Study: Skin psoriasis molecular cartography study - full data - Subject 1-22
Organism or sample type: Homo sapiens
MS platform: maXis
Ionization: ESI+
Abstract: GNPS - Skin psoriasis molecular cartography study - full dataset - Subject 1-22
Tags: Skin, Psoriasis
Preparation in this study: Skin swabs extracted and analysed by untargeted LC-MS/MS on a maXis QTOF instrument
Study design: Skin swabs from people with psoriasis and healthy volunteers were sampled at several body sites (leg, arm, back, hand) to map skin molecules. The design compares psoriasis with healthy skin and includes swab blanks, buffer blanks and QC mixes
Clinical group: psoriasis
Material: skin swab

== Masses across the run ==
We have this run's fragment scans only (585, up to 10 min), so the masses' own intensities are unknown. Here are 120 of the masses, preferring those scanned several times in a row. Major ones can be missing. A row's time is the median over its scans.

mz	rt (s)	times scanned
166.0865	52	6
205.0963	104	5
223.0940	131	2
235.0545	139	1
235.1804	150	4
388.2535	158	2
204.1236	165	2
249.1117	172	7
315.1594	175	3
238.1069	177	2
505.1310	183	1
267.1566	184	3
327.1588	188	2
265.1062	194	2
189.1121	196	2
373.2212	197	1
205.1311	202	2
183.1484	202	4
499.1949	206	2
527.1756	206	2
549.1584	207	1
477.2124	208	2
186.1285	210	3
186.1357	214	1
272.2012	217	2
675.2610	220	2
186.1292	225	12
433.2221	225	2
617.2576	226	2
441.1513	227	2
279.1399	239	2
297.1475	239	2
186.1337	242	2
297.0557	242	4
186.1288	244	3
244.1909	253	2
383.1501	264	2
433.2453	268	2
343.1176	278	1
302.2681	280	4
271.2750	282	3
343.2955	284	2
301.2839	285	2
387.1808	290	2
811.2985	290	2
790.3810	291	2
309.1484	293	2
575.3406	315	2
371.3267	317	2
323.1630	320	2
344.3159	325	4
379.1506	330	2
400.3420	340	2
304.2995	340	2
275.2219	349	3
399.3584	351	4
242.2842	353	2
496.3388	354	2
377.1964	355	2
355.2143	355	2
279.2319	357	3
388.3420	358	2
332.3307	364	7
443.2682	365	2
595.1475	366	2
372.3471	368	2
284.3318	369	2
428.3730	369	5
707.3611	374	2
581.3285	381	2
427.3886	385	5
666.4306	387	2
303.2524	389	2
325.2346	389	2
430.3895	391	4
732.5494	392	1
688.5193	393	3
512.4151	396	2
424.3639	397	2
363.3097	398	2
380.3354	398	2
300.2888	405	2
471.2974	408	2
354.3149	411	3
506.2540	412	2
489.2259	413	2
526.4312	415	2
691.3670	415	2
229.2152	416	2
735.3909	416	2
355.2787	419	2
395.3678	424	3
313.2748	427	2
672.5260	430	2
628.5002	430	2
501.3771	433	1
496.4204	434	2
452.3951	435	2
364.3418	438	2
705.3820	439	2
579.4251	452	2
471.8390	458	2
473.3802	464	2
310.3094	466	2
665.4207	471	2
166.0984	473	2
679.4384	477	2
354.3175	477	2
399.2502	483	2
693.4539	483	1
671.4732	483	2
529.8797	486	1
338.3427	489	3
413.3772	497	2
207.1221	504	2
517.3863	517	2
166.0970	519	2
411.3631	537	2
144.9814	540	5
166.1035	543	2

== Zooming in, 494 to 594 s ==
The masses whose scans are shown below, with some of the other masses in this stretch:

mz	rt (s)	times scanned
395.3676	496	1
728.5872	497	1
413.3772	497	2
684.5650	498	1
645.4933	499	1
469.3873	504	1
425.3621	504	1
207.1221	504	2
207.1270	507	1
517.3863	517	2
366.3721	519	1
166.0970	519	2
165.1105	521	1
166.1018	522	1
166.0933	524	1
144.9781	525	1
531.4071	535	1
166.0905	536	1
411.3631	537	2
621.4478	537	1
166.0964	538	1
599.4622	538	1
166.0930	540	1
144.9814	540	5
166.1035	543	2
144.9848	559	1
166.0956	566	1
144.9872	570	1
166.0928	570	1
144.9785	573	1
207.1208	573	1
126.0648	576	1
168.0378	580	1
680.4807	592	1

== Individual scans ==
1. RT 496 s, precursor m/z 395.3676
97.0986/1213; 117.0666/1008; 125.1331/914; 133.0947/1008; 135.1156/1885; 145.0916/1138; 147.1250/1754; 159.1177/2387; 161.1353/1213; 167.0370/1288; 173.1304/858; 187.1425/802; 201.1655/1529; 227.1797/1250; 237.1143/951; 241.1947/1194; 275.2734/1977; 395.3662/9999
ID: Best ion formula, uncertain: C29H47+.

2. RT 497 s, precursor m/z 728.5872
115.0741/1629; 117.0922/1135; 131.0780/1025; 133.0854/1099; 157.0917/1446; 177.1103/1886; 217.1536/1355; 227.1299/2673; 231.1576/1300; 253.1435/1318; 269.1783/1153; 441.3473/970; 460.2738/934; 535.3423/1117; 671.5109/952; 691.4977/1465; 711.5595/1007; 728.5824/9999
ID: Best ion formula, uncertain: C38H82NO11+. A better scan would help confirm this.

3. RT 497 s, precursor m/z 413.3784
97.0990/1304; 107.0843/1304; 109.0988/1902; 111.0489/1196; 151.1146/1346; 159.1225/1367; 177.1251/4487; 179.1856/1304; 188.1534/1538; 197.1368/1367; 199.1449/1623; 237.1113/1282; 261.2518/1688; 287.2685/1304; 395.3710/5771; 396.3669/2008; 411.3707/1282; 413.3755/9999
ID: Ion formula C29H49O+; adduct and structure open. Much of the strong signal is not assigned to this ion.

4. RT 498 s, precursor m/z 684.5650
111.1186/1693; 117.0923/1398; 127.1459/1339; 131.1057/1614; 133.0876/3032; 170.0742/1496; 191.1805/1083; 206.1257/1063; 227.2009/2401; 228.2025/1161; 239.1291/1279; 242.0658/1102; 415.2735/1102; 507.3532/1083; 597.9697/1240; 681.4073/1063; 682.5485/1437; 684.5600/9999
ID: Best ion formula, uncertain: C36H78NO10+. A better scan would help confirm this.

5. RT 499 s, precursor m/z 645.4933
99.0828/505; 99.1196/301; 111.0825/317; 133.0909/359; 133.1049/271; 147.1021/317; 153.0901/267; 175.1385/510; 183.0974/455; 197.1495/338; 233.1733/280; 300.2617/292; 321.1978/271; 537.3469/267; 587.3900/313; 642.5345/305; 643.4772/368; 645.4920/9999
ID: Best ion formula, uncertain: C34H70NaO9+. Another ion of the same compound would help confirm this.

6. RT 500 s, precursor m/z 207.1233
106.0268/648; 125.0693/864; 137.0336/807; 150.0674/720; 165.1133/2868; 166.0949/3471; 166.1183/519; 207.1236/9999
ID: Ion formula C10H15N4O+; adduct and structure open. A better scan would help confirm this.

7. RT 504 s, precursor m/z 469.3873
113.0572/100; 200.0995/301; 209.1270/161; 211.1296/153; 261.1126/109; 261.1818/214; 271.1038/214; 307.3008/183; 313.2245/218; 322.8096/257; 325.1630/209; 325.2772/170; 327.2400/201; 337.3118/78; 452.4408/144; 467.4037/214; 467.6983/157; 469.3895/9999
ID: Best ion formula, uncertain: C26H54NaO5+. Another ion of the same compound would help confirm this.

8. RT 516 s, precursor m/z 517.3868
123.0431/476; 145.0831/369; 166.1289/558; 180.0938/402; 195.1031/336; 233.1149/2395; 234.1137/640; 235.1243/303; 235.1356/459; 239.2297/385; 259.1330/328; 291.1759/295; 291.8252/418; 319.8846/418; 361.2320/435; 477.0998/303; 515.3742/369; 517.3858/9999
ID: Best ion formula, uncertain: C32H53O5+. A better scan would help confirm this.

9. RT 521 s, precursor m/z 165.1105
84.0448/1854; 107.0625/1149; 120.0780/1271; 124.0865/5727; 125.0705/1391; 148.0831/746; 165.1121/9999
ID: Best ion formula, uncertain: C6H14N4Na+. A better scan would help confirm this.

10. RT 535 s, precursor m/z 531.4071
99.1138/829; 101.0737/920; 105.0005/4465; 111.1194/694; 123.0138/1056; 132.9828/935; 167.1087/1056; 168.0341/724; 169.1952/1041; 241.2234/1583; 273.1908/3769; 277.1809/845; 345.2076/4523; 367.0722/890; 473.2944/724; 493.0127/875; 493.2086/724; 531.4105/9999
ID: [M+H]+ of C30H58O5S; probably CCCCCCCCCCCCOC(=O)CCSCCC(=O)OCCCCCCC(O)CCCCC or a near isomer.

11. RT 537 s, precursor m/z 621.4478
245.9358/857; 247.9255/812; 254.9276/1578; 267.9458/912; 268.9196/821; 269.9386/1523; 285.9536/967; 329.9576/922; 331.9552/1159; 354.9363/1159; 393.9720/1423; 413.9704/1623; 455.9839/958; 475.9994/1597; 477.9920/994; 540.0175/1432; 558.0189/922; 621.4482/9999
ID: Best ion formula, uncertain: C38H62NaO5+. Another ion of the same compound would help confirm this. Much of the strong signal is not assigned to this ion.

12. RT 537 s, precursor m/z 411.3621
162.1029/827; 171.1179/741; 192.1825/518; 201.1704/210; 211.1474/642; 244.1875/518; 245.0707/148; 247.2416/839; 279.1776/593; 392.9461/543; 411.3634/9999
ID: Best ion formula, uncertain: C29H47O+.
Peak assignments:
- 411.3634 C29H47O+ precursor
- 247.2416 C18H31+
- 211.1474 C16H19+
- 171.1179 C13H15+
- 162.1029 C11H14O+•
Possible structures for C29H46O [M+H]+ (probability):
- CC(C)CCCC(C)C1CCC2C3=CC=C4C(C)(CCC(O)C4(C)C)C3=CCC21C, p=26%
- other, p=74%

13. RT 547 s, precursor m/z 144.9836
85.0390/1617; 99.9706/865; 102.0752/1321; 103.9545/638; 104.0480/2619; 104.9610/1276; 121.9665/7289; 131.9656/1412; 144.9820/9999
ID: Best ion formula, uncertain: C5H2N2NaS+. A better scan would help confirm this. Much of the strong signal is not assigned to this ion.

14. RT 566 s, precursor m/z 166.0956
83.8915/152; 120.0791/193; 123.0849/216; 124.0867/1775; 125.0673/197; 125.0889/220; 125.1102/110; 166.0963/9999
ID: Best ion formula, uncertain: C6H13N3NaO+. A better scan would help confirm this.
Peak assignments:
- 166.0963 C6H13N3NaO+ precursor
- 125.0673 C4H10N2NaO+
- 124.0867 C6H10N3+

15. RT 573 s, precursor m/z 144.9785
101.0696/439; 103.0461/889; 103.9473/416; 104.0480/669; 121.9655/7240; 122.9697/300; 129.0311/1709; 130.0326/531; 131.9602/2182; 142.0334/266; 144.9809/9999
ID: Likely inorganic or metal-containing ion.

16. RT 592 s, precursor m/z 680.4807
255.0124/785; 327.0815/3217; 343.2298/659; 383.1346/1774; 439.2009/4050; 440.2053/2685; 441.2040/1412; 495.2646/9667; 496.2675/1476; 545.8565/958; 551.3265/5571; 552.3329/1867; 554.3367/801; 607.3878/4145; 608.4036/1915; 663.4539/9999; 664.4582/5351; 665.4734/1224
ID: Likely Tris(2,4-di-tert-butylphenyl)phosphate, CC(C)(C)c1ccc(OP(=O)(Oc2ccc(C(C)(C)C)cc2C(C)(C)C)Oc2ccc(C(C)(C)C)cc2C(C)(C)C)c(C(C)(C)C)c1 (C42H63O4P, [M+NH4]+). Class: Organic phosphoric acids and derivatives.
Peak assignments:
- 664.4582 C42H65O4P+•
- 663.4539 C42H64O4P+
- 607.3878 C38H56O4P+
- 554.3367 C33H49NO4P+
- 552.3329 C34H49O4P+•
- 551.3265 C34H48O4P+
- 495.2646 C30H40O4P+
- 441.2040 C25H32NO4P+•
- 439.2009 C26H32O4P+
Possible structures for C42H63O4P [M+NH4]+ (probability):
- Tris(2,4-di-tert-butylphenyl)phosphate, CC(C)(C)c1ccc(OP(=O)(Oc2ccc(C(C)(C)C)cc2C(C)(C)C)Oc2ccc(C(C)(C)C)cc2C(C)(C)C)c(C(C)(C)C)c1, p=82%
- other, p=18%

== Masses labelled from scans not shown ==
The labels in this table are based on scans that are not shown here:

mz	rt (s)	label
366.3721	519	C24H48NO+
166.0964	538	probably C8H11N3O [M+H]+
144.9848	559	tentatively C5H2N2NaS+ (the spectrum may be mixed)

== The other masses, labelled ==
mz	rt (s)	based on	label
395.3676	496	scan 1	tentatively C29H47+
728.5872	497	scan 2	tentatively C38H82NO11+
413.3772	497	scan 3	probably C29H49O+ (the spectrum may be mixed)
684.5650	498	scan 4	tentatively C36H78NO10+
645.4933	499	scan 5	tentatively C34H70NaO9+
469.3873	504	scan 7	tentatively C26H54NaO5+
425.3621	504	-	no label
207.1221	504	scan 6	probably C10H15N4O+
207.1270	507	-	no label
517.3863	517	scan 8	tentatively C32H53O5+
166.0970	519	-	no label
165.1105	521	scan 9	tentatively C6H14N4Na+
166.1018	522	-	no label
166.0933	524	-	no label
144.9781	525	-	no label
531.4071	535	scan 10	likely CCCCCCCCCCCCOC(=O)CCSCCC(=O)OCCCCCCC(O)CCCCC or an isomer, C30H58O5S [M+H]+, usually a lab contaminant
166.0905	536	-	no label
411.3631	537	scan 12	tentatively C29H47O+
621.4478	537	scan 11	tentatively C38H62NaO5+ (the spectrum may be mixed)
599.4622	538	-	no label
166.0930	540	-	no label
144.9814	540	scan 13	tentatively C5H2N2NaS+ (the spectrum may be mixed)
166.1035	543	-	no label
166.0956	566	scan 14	tentatively C6H13N3NaO+
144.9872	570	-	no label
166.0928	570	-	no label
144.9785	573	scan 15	probably an inorganic or metal-containing ion
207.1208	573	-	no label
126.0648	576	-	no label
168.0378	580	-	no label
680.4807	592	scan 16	likely Tris(2,4-di-tert-butylphenyl)phosphate, C42H63O4P [M+NH4]+, usually a lab contaminant